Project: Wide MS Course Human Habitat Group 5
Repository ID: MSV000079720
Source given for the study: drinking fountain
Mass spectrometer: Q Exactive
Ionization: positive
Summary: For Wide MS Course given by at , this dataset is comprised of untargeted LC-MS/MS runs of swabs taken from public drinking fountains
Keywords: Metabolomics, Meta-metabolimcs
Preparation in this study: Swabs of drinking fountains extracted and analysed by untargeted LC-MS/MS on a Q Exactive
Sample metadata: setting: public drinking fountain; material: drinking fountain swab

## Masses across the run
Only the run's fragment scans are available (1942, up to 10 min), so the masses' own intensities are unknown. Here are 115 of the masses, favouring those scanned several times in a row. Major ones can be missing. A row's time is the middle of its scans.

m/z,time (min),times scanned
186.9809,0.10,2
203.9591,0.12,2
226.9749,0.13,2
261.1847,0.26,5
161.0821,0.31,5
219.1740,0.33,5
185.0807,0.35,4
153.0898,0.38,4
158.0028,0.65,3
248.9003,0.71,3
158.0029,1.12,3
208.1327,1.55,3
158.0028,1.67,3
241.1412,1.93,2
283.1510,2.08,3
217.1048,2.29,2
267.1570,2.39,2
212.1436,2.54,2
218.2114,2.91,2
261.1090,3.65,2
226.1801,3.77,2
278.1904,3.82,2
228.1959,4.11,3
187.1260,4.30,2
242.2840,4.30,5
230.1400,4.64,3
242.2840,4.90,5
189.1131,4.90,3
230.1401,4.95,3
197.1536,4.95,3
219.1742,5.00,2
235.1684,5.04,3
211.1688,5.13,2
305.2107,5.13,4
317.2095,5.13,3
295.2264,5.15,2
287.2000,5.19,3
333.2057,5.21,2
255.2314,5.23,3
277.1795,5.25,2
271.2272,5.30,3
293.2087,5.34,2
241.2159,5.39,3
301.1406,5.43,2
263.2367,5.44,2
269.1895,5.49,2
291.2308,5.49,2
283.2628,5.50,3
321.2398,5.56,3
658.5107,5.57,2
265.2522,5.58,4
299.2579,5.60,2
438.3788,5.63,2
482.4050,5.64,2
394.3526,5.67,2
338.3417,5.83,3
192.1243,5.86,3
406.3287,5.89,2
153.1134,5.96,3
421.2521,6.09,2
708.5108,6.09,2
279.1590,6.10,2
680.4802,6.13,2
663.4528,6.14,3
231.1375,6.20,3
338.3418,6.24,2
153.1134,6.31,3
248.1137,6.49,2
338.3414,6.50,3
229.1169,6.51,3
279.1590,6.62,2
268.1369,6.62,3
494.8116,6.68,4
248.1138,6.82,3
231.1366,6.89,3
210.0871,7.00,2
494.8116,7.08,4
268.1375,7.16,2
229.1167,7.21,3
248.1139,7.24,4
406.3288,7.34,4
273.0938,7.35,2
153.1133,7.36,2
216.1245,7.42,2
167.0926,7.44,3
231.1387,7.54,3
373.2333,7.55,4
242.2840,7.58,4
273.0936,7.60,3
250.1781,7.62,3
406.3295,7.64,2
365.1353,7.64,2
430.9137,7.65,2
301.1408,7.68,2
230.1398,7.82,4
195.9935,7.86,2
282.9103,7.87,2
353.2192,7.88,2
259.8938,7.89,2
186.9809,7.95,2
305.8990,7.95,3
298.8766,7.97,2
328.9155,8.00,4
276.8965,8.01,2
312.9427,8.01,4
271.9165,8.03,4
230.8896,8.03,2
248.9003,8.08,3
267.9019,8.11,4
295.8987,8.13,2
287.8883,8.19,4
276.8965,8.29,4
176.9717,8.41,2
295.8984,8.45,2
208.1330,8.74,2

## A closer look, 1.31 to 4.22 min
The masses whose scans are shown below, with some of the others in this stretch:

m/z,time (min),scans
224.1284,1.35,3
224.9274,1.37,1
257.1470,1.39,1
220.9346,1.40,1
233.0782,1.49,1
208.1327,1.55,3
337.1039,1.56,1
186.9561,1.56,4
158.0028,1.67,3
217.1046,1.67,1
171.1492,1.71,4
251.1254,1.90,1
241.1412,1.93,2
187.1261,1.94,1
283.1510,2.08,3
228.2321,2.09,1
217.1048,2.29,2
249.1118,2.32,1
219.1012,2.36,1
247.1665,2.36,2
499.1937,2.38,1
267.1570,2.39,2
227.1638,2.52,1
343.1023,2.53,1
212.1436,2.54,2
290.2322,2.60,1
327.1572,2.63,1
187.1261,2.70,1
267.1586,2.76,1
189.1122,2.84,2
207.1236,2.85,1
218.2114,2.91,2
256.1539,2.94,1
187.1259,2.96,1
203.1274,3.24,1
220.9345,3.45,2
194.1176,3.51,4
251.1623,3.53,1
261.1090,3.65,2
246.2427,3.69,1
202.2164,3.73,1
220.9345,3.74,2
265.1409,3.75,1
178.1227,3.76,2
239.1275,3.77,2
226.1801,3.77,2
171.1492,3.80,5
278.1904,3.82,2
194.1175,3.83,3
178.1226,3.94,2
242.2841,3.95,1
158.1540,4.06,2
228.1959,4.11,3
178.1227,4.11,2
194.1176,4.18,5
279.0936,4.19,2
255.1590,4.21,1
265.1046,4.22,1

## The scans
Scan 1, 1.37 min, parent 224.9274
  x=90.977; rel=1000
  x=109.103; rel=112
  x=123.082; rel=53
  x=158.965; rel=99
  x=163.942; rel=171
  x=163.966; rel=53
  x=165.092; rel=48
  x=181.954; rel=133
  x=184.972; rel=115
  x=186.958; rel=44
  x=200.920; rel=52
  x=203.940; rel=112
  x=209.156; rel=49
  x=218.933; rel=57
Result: Reads as inorganic or metal-containing ion.

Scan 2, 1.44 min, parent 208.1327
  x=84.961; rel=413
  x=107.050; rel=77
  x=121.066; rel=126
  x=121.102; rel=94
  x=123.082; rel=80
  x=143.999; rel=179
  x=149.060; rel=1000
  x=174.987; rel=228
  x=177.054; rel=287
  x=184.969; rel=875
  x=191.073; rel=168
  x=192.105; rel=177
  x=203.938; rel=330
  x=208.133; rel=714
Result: Ion formula probably C12H18NO2+. Some main peaks are unassigned, so the spectrum may be mixed.

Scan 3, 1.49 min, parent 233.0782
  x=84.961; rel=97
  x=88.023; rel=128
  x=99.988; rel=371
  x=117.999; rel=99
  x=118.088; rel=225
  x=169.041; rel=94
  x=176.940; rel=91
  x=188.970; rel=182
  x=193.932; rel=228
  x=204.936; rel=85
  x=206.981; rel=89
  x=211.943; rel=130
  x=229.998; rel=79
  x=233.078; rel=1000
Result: The ion is C11H14NaO4+. Another ion of the same compound would help confirm this. Some main peaks are unassigned, so the spectrum may be mixed.

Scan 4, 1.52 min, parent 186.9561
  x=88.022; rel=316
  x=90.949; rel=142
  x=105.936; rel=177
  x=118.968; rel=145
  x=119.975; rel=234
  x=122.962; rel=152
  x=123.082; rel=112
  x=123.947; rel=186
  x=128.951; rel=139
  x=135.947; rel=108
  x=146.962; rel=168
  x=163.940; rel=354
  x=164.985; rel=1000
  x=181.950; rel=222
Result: Reads as inorganic or metal-containing ion.

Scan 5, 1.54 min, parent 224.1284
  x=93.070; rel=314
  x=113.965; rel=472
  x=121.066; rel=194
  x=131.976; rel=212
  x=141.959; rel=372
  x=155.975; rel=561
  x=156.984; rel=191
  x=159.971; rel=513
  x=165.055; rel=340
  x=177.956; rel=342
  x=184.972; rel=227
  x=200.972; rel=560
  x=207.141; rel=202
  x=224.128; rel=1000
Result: Ion formula probably C12H18NO3+. This scan alone may not settle the call. Some main peaks are unassigned, so the spectrum may be mixed.

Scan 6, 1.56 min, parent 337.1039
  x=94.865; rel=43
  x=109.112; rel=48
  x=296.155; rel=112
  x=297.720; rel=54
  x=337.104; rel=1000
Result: The ion is C18H18NaO5+. Another ion of the same compound would help confirm this.

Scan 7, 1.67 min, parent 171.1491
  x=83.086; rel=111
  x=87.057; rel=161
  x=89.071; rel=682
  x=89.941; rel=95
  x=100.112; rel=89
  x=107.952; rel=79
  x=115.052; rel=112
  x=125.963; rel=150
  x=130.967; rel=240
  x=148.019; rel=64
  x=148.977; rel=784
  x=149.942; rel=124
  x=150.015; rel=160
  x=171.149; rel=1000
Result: Ion formula probably C9H19N2O+. This spectrum alone may not be enough to confirm it.

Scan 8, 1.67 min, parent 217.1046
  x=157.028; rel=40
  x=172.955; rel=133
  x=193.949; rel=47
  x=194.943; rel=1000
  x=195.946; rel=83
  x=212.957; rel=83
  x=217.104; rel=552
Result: Reads as inorganic or metal-containing ion.

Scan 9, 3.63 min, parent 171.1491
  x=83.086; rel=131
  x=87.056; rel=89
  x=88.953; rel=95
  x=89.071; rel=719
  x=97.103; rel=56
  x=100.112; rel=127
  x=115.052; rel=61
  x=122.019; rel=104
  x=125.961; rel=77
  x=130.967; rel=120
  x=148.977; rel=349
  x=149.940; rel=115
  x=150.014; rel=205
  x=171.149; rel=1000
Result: Likely formula C9H18N2O ([M+H]+, ion C9H19N2O+).
Candidates for C9H18N2O [M+H]+, with the chance of each: 0.13 1-Cyclohexyl-3-ethylurea, CCNC(=O)NC1CCCCC1; 0.87 none of these
Fragment ions: 171.149 C9H19N2O+ (precursor); 100.112 C6H14N+ (C3H5NO lost); 89.071 C3H9N2O+ (C6H10 lost); 87.056 C3H7N2O+ (C6H12 lost); 83.086 C6H11+ (C3H8N2O lost)

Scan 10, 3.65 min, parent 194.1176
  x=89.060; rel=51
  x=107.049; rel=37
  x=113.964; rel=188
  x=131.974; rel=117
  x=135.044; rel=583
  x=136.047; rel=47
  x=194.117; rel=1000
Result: The ion is C11H16NO2+.
Fragment ions: 194.117 C11H16NO2+ (precursor); 135.044 C8H7O2+ (C3H9N lost); 107.049 C7H7O+ (C4H9NO lost)

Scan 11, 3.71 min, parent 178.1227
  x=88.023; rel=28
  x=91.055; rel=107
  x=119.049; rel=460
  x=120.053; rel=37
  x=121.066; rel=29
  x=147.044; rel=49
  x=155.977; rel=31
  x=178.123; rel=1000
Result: The ion is C11H16NO+.
Fragment ions: 178.123 C11H16NO+ (precursor); 119.049 C8H7O+ (C3H9N lost); 91.055 C7H7+ (C4H9NO lost)

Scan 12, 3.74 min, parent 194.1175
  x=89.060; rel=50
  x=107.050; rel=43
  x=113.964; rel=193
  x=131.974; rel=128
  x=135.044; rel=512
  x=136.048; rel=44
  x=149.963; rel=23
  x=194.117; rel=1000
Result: The ion is C11H16NO2+.
Fragment ions: 194.117 C11H16NO2+ (precursor); 135.044 C8H7O2+ (C3H9N lost); 107.050 C7H7O+ (C4H9NO lost)

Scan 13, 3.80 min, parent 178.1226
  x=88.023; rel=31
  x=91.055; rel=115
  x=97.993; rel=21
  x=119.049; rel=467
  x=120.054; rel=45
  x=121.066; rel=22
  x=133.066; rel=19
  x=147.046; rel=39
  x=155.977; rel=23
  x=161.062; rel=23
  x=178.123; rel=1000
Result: The ion is C11H16NO+.
Fragment ions: 178.123 C11H16NO+ (precursor); 133.066 C9H9O+ (C2H7N lost); 119.049 C8H7O+ (C3H9N lost); 91.055 C7H7+ (C4H9NO lost)

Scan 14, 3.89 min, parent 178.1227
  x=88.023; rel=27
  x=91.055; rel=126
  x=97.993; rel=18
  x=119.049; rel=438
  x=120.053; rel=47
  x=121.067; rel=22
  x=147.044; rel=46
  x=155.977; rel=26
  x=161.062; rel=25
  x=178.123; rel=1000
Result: The ion is C11H16NO+.
Fragment ions: 178.123 C11H16NO+ (precursor); 119.049 C8H7O+ (C3H9N lost); 91.055 C7H7+ (C4H9NO lost)

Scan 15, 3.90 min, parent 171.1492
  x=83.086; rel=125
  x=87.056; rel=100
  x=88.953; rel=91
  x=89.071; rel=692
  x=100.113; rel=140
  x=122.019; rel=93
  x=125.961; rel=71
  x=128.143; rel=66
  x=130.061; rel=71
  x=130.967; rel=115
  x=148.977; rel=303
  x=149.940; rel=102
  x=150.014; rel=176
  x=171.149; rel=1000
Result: Likely formula C9H18N2O ([M+H]+, ion C9H19N2O+).
Candidates for C9H18N2O [M+H]+, with the chance of each: 0.13 1-Cyclohexyl-3-ethylurea, CCNC(=O)NC1CCCCC1; 0.87 none of these
Fragment ions: 171.149 C9H19N2O+ (precursor); 128.143 C8H18N+ (HNCO lost); 100.113 C6H14N+ (C3H5NO lost); 89.071 C3H9N2O+ (C6H10 lost); 87.056 C3H7N2O+ (C6H12 lost); 83.086 C6H11+ (C3H8N2O lost)

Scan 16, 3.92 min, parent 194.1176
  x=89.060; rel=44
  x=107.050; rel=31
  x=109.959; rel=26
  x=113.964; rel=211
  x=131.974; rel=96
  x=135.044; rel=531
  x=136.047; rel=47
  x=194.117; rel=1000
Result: The ion is C11H16NO2+.
Fragment ions: 194.117 C11H16NO2+ (precursor); 135.044 C8H7O2+ (C3H9N lost); 107.050 C7H7O+ (C4H9NO lost)

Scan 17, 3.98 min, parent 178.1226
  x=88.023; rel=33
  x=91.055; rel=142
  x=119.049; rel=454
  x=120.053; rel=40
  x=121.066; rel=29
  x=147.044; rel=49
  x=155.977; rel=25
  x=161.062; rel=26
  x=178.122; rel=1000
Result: The ion is C11H16NO+.
Fragment ions: 178.122 C11H16NO+ (precursor); 119.049 C8H7O+ (C3H9N lost); 91.055 C7H7+ (C4H9NO lost)

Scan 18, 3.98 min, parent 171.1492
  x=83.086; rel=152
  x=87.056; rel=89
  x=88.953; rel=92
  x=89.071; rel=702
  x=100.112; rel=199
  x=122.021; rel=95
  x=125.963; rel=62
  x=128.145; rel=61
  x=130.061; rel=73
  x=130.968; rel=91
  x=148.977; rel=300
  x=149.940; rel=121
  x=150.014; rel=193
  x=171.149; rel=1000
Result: Likely formula C9H18N2O ([M+H]+, ion C9H19N2O+).
Candidates for C9H18N2O [M+H]+, with the chance of each: 0.13 1-Cyclohexyl-3-ethylurea, CCNC(=O)NC1CCCCC1; 0.87 none of these
Fragment ions: 171.149 C9H19N2O+ (precursor); 100.112 C6H14N+ (C3H5NO lost); 89.071 C3H9N2O+ (C6H10 lost); 87.056 C3H7N2O+ (C6H12 lost); 83.086 C6H11+ (C3H8N2O lost)

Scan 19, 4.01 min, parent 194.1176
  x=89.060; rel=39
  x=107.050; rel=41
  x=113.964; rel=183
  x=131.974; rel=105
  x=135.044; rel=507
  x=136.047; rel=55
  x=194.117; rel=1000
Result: The ion is C11H16NO2+.
Fragment ions: 194.117 C11H16NO2+ (precursor); 135.044 C8H7O2+ (C3H9N lost); 107.050 C7H7O+ (C4H9NO lost)

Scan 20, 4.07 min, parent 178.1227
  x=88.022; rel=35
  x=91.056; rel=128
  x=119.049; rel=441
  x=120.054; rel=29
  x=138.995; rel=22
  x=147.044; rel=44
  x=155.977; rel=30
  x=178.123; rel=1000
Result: The ion is C11H16NO+.
Fragment ions: 178.123 C11H16NO+ (precursor); 119.049 C8H7O+ (C3H9N lost)

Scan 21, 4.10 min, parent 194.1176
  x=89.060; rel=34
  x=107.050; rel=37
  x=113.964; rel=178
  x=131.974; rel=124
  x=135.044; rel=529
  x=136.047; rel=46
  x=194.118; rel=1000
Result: The ion is C11H16NO2+.
Fragment ions: 194.118 C11H16NO2+ (precursor); 135.044 C8H7O2+ (C3H9N lost); 107.050 C7H7O+ (C4H9NO lost)

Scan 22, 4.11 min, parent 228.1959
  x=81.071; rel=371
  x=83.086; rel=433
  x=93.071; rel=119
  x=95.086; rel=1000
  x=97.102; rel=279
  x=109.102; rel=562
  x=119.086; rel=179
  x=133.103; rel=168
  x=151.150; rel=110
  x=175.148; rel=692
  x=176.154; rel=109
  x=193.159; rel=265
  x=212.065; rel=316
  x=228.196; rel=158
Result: The ion is C13H26NO2+. Class: Fatty Acyls.
Fragment ions: 228.196 C13H26NO2+ (precursor); 193.159 C13H21O+ (H2O + NH3 lost); 175.148 C13H19+ (2 H2O + NH3 lost); 119.086 C9H11+; 109.102 C8H13+ (C5H13NO2 lost); 97.102 C7H13+ (C6H13NO2 lost); 95.086 C7H11+ (C6H15NO2 lost); 83.086 C6H11+ (C7H15NO2 lost); 81.071 C6H9+ (C7H17NO2 lost)

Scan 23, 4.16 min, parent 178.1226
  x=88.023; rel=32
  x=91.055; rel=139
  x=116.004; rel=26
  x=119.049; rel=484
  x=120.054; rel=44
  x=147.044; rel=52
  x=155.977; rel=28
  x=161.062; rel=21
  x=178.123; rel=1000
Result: The ion is C11H16NO+.
Fragment ions: 178.123 C11H16NO+ (precursor); 119.049 C8H7O+ (C3H9N lost); 91.055 C7H7+ (C4H9NO lost)

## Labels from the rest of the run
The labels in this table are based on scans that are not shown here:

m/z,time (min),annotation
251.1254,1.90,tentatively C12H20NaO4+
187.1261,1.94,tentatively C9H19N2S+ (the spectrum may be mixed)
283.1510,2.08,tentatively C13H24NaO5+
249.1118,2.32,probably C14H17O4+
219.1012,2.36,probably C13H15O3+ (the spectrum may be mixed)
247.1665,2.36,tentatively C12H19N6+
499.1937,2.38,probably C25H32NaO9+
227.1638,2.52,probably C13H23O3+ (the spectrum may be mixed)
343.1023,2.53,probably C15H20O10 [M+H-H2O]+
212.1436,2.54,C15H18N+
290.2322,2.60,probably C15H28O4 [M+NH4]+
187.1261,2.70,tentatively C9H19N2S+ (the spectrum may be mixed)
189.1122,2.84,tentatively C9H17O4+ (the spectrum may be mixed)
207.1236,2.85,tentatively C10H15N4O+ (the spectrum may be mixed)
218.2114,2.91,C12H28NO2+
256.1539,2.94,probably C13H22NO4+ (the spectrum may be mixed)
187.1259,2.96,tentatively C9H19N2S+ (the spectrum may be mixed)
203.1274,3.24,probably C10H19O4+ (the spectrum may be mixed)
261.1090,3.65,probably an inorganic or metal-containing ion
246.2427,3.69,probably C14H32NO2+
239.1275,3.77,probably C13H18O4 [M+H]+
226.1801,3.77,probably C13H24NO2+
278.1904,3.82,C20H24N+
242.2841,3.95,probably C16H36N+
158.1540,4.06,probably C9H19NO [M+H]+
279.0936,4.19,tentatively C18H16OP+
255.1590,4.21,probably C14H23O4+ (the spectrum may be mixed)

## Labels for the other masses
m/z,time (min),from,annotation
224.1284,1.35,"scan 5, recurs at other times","tentatively C12H18NO3+ (the spectrum may be mixed) (perhaps background, or a peak's tail)"
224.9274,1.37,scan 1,probably an inorganic or metal-containing ion
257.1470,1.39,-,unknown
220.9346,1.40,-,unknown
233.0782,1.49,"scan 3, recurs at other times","probably C11H14NaO4+ (the spectrum may be mixed) (perhaps background, or a peak's tail)"
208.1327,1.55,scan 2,tentatively C12H18NO2+ (the spectrum may be mixed)
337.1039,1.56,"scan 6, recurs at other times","probably C18H18NaO5+ (perhaps background, or a peak's tail)"
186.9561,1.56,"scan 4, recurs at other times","probably an inorganic or metal-containing ion (perhaps background, or a peak's tail)"
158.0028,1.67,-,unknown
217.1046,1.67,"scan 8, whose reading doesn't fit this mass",unknown
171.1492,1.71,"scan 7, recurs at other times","tentatively C9H19N2O+ (perhaps background, or a peak's tail)"
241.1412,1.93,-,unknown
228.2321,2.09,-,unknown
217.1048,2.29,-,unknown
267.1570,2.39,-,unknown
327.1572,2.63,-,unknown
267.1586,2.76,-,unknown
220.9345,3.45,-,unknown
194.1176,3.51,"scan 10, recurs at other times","C11H16NO2+ (perhaps background, or a peak's tail)"
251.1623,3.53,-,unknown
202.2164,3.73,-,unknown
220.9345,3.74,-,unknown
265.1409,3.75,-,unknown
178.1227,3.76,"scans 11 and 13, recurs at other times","C11H16NO+ (perhaps background, or a peak's tail)"
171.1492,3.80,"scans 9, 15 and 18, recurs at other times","probably C9H18N2O [M+H]+ (perhaps background, or a peak's tail)"
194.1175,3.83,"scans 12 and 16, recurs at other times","C11H16NO2+ (perhaps background, or a peak's tail)"
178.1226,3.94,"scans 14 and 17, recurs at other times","C11H16NO+ (perhaps background, or a peak's tail)"
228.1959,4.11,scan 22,C13H26NO2+
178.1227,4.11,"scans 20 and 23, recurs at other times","C11H16NO+ (perhaps background, or a peak's tail)"
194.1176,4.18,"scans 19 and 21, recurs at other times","C11H16NO2+ (perhaps background, or a peak's tail)"
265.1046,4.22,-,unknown